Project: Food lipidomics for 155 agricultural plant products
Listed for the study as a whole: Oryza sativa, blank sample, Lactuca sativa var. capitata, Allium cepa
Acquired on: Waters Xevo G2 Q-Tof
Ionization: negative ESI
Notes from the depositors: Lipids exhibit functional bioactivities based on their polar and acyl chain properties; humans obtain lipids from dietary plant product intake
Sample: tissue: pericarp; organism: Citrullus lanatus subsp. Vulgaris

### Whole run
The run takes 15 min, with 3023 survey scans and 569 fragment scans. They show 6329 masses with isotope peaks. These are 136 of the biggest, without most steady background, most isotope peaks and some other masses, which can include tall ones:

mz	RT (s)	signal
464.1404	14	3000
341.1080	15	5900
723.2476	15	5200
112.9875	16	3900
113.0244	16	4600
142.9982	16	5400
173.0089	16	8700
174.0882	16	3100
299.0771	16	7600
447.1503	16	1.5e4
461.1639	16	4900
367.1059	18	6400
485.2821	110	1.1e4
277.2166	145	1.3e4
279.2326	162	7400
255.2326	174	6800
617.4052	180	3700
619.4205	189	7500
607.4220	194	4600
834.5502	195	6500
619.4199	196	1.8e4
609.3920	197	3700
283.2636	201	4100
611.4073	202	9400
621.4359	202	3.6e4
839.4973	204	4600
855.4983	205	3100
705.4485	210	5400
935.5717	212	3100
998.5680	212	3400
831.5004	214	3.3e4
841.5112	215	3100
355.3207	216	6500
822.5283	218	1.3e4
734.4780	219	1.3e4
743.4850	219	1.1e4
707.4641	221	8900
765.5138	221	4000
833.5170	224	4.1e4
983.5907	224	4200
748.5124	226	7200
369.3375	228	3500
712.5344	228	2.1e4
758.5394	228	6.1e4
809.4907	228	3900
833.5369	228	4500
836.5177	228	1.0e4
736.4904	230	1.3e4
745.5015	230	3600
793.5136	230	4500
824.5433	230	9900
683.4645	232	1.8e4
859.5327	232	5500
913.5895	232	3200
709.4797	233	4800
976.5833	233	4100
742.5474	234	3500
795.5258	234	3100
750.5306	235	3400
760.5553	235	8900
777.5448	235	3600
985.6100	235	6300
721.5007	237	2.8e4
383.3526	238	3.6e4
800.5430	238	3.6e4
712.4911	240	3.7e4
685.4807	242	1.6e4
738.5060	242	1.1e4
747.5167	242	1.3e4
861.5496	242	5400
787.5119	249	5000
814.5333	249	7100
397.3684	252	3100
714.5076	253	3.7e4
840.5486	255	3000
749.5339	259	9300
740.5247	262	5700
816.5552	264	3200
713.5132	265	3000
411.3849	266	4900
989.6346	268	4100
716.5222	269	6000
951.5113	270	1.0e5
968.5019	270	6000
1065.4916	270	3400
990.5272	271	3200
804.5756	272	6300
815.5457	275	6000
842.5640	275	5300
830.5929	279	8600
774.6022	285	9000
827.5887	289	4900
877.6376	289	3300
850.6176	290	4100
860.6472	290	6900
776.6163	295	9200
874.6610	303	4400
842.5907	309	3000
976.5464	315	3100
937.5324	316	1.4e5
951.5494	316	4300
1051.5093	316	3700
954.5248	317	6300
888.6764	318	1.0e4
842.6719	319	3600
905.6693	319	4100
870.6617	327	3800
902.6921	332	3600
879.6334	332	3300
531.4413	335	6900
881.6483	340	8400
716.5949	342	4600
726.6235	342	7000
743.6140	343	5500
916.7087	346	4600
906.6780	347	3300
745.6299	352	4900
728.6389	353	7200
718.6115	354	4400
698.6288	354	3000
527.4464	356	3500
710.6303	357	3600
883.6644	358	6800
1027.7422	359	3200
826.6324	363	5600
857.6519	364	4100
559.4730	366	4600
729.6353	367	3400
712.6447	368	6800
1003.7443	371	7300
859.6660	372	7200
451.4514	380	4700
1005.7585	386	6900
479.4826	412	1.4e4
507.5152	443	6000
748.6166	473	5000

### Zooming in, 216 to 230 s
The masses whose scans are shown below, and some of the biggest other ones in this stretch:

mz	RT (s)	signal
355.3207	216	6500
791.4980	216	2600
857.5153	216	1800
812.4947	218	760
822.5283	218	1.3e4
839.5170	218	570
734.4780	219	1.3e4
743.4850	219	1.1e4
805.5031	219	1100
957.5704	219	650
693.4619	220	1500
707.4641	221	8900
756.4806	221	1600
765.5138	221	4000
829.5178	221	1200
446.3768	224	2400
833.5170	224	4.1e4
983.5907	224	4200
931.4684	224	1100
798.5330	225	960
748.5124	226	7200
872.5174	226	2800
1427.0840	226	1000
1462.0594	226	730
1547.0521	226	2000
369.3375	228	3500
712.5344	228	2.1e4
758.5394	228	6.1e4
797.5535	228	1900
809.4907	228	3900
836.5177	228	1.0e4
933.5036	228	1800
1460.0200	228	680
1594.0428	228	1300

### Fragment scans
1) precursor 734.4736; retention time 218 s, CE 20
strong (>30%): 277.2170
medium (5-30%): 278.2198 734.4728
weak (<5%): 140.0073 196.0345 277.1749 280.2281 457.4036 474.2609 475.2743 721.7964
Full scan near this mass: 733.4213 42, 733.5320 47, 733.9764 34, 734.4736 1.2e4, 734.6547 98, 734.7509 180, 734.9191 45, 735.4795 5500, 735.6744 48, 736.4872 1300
Likely the lipid PE 36:6 (C41H70NO8P, [M-H]-). Estimated probability 0.87.
Assigned peaks:
- 734.4728 C41H69NO8P- (precursor)
- 277.2170 C18H29O2-

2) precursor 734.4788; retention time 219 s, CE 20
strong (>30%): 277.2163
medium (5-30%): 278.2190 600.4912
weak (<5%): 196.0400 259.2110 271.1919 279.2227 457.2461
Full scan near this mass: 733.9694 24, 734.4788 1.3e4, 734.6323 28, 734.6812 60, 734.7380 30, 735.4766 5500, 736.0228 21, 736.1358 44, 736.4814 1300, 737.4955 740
Level 3: PE 18:3_18:3 | C41H70NO8P | [M-H]-.
Assigned peaks:
- 277.2163 C18H29O2-

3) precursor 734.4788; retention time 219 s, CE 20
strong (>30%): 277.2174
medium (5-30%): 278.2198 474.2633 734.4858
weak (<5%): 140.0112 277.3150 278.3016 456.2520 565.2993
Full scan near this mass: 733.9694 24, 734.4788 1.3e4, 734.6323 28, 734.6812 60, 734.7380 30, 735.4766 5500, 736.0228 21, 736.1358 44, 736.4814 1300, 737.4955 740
The fragments point to phosphatidylethanolamine: PE 18:3_18:3, C41H70NO8P, [M-H]-.
Assigned peaks:
- 734.4858 C41H69NO8P- (precursor)
- 474.2633 C23H41NO7P-
- 277.2174 C18H29O2-

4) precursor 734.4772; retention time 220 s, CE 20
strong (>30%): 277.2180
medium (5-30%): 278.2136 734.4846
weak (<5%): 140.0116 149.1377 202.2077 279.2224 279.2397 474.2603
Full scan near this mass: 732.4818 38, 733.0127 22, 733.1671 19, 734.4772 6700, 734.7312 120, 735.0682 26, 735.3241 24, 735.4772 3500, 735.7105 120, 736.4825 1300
PE 18:3_18:3, C41H70NO8P, [M-H]-; phosphatidylethanolamine by its class-specific fragments.
Assigned peaks:
- 734.4846 C41H69NO8P- (precursor)
- 278.2136 C17H28NO2-
- 277.2180 C18H29O2-

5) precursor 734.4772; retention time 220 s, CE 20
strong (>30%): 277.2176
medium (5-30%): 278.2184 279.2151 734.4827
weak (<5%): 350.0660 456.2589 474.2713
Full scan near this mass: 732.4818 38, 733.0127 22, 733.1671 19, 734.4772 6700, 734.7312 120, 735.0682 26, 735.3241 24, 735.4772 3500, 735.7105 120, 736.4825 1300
Ion C41H69NO8P-, likely [M-H]- of C41H70NO8P; structure open. Estimated probability 0.98.
Assigned peaks:
- 734.4827 C41H69NO8P- (precursor)
- 277.2176 C18H29O2-

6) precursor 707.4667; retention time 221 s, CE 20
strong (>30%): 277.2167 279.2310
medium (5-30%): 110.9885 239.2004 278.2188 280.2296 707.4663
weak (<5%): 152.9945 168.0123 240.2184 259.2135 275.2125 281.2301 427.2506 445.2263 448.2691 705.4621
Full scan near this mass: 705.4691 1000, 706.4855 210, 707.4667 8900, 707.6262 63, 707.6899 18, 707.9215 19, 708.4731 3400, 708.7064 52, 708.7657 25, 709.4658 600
Ion C40H68O8P-, likely [M-H]- of C40H69O8P; structure open. Estimated probability 0.98. Class: Glycerophospholipids.
Assigned peaks:
- 279.2310 C18H31O2-
- 277.2167 C18H29O2-
- 239.2004 C15H27O2-
Possible structures for C40H69O8P [M-H]- (probability):
- CCCCCC=CCC=CCC=CCCCCC(=O)OCC(COP(=O)(O)OC)OC(=O)CCCCCCCC=CCC=CCCCCC (in silico) (16%)
- something else (84%)

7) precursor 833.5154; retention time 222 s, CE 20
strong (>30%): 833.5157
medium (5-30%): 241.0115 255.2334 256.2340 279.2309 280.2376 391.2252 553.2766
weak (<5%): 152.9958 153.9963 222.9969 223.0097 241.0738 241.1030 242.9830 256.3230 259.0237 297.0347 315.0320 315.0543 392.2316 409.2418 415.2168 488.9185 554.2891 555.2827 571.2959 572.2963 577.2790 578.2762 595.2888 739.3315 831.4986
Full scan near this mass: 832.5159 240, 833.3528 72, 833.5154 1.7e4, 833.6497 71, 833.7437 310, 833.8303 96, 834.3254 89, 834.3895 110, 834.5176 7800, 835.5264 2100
The fragments point to phosphatidylinositol: PI 16:0_18:2, C43H79O13P, [M-H]-.
Assigned peaks:
- 833.5157 C43H78O13P- (precursor)
- 577.2790 C27H46O11P-
- 553.2766 C25H46O11P-
- 255.2334 C16H31O2-
- 241.0738 C11H13O6-
- 241.0115 C6H10O8P-
- 223.0097 C6H7O9-
- 152.9958 C3H6O5P-

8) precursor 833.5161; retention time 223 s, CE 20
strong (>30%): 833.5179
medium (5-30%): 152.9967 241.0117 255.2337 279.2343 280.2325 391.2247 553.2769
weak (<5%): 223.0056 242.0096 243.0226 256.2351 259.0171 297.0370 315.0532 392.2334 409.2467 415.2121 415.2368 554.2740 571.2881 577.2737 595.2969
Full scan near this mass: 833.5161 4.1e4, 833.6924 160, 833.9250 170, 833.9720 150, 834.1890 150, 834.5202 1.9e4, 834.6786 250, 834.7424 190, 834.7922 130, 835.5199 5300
The fragments point to phosphatidylinositol: PI 16:0_18:2, C43H79O13P, [M-H]-.
Assigned peaks:
- 833.5179 C43H78O13P- (precursor)
- 571.2881 C25H48O12P-
- 553.2769 C25H46O11P-
- 409.2467 C19H37O9-
- 391.2247 C19H36O6P-
- 279.2343 C18H31O2-
- 255.2337 C16H31O2-
- 241.0117 C6H10O8P-
- 152.9967 C3H6O5P-

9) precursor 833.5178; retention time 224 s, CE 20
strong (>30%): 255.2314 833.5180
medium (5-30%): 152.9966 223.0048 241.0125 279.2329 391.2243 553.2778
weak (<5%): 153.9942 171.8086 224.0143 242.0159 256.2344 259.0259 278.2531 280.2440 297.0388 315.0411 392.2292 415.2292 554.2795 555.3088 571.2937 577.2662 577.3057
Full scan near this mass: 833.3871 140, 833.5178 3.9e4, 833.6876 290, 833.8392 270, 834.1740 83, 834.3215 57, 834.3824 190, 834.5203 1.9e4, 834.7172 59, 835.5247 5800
Lipid: PI 16:0_18:2 (C43H79O13P, [M-H]-).
Assigned peaks:
- 833.5180 C43H78O13P- (precursor)
- 571.2937 C25H48O12P-
- 553.2778 C25H46O11P-
- 391.2243 C19H36O6P-
- 279.2329 C18H31O2-
- 259.0259 C13H7O6-
- 255.2314 C16H31O2-
- 241.0125 C6H10O8P-
- 152.9966 C3H6O5P-

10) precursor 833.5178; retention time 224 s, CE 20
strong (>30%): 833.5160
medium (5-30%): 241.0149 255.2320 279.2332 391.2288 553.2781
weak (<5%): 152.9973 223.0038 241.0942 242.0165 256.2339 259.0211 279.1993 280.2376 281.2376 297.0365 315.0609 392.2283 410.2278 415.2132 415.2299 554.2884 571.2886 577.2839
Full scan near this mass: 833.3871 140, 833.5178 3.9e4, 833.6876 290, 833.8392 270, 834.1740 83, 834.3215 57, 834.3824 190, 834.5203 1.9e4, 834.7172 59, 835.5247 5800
PI 16:0_18:2, C43H79O13P, [M-H]-; phosphatidylinositol by its class-specific fragments.
Assigned peaks:
- 833.5160 C43H78O13P- (precursor)
- 553.2781 C25H46O11P-
- 279.2332 C18H31O2-
- 255.2320 C16H31O2-
- 152.9973 C3H6O5P-

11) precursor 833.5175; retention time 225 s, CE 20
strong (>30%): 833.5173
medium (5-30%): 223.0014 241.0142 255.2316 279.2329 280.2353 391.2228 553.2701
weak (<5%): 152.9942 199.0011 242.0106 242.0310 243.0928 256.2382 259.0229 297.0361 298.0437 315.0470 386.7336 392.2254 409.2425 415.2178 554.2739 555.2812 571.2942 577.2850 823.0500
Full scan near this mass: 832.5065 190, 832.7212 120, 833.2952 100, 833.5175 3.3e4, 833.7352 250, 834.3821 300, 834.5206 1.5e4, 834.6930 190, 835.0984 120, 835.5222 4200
PI 16:0_18:2, C43H79O13P, [M-H]-; phosphatidylinositol by its class-specific fragments.
Assigned peaks:
- 833.5173 C43H78O13P- (precursor)
- 571.2942 C25H48O12P-
- 409.2425 C19H37O9-
- 279.2329 C18H31O2-
- 259.0229 C6H12O9P-
- 255.2316 C16H31O2-
- 223.0014 C6H8O7P-

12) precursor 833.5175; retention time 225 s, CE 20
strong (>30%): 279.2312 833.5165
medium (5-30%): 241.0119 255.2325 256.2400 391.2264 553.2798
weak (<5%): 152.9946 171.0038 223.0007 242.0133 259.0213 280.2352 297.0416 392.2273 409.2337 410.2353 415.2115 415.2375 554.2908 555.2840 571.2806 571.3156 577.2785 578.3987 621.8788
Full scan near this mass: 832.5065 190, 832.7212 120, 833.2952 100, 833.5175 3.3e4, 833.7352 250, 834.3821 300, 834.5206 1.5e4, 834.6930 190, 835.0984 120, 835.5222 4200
[M-H]- of PI 16:0_18:2, C43H79O13P (rule-based lipid annotation).
Assigned peaks:
- 833.5165 C43H78O13P- (precursor)
- 553.2798 C25H46O11P-
- 297.0416 C16H9O6-
- 279.2312 C18H31O2-
- 255.2325 C16H31O2-
- 241.0119 C6H10O8P-
- 223.0007 C6H8O7P-

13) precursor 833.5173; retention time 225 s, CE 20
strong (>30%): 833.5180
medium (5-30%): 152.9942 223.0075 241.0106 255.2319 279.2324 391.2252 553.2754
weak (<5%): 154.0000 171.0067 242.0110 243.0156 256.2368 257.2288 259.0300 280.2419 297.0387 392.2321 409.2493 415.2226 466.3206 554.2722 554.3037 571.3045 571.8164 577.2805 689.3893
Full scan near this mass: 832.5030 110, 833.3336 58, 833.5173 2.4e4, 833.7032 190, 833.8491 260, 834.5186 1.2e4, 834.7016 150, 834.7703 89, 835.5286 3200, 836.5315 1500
phosphatidylinositol; PI 16:0_18:2; C43H79O13P; [M-H]-.
Assigned peaks:
- 833.5180 C43H78O13P- (precursor)
- 577.2805 C27H46O11P-
- 553.2754 C25H46O11P-
- 279.2324 C18H31O2-
- 255.2319 C16H31O2-
- 241.0106 C6H10O8P-

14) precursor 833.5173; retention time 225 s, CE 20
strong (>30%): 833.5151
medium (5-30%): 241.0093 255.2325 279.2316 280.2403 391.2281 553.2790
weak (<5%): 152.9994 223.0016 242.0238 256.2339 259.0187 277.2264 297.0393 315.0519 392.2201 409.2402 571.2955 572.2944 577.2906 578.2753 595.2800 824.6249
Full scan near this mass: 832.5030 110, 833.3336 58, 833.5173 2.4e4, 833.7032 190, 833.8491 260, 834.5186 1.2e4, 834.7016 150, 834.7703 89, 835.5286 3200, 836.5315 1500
The ion is C43H78O13P-. Estimated probability 1.00.
Assigned peaks:
- 833.5151 C43H78O13P- (precursor)
- 553.2790 C25H46O11P-
- 409.2402 C26H33O4-
- 315.0519 C16H11O7-
- 279.2316 C18H31O2-
- 255.2325 C16H31O2-
- 223.0016 C6H8O7P-

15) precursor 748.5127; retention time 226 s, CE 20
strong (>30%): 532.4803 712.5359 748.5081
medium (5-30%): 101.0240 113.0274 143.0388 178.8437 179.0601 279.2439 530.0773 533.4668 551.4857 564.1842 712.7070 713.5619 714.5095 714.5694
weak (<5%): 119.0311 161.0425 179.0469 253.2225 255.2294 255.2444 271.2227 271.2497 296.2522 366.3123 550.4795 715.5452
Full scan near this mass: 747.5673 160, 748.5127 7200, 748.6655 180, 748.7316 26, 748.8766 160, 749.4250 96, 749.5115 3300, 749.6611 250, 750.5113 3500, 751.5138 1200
Likely the lipid HexCer 34:2;O3 (C40H75NO9, [M+Cl]-). Another ion of the same compound would help confirm this. Estimated probability 0.74.
Assigned peaks:
- 748.5081 C40H75ClNO9- (precursor)
- 712.5359 C40H74NO9-
- 551.4857 C38H63O2-
- 550.4795 C35H65ClNO-
- 101.0240 C4H5O3-

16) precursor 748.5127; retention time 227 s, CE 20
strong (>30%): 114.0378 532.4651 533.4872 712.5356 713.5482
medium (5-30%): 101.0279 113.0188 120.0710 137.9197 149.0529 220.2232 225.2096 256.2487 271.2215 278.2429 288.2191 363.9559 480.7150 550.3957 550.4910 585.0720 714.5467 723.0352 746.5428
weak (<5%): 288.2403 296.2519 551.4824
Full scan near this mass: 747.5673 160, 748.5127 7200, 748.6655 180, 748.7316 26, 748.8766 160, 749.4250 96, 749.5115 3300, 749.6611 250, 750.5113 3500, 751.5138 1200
Likely the lipid HexCer 34:2;O3 (C40H75NO9, [M+Cl]-). Another ion of the same compound would help confirm this. Estimated probability 0.74.
Assigned peaks:
- 712.5356 C40H74NO9-
- 551.4824 C38H63O2-
- 550.3957 C28H56NO9-
- 533.4872 C36H66Cl-
- 532.4651 C35H63ClN-
- 288.2191 C15H30NO4-
- 271.2215 C17H32Cl-

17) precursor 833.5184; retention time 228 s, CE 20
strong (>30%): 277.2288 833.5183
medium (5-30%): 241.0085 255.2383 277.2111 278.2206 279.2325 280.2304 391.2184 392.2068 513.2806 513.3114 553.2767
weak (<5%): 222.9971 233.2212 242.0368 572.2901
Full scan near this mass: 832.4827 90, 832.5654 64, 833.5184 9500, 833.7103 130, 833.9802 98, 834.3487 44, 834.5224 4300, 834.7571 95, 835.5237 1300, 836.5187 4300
The ion is C43H78O13P-. Estimated probability 1.00.
Assigned peaks:
- 833.5183 C43H78O13P- (precursor)
- 553.2767 C25H46O11P-
- 513.3114 C27H45O9-
- 513.2806 C23H46O10P-
- 279.2325 C18H31O2-

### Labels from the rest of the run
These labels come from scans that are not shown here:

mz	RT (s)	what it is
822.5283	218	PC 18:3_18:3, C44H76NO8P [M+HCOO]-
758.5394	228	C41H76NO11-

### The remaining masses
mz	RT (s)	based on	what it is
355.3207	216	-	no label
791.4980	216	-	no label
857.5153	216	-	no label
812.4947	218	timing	probably [M+Cl]- of the molecule that gives 822.5283 (PC 18:3_18:3)
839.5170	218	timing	probably [M+NO3]- of the molecule that gives 822.5283 (PC 18:3_18:3)
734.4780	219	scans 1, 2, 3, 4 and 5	likely PE 36:6, C41H70NO8P [M-H]-
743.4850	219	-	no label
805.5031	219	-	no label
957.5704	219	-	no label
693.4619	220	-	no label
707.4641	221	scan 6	probably C40H69O8P [M-H]-
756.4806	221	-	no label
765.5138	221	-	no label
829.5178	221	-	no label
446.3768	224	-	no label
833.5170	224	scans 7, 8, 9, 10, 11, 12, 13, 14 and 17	PI 16:0_18:2, C43H79O13P [M-H]-
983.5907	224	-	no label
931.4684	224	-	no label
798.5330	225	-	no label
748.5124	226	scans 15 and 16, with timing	probably [M+Cl]- of the molecule that gives 758.5394 (C40H75NO9)
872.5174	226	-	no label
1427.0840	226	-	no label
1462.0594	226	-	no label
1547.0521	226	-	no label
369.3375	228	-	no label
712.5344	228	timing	probably [M-H]- of the molecule that gives 758.5394 (C40H75NO9)
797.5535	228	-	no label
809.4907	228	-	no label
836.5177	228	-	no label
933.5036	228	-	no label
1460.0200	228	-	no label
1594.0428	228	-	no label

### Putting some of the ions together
- At 218 s, 3 masses probably come from one molecule, PC 18:3_18:3 (C44H76NO8P): 822.5283 [M+HCOO]-, 812.4947 [M+Cl]- and 839.5170 [M+NO3]-.
- At 228 s, 3 masses probably come from one molecule, C40H75NO9: 758.5394 [M+HCOO]-, 712.5344 [M-H]- and 748.5124 [M+Cl]-.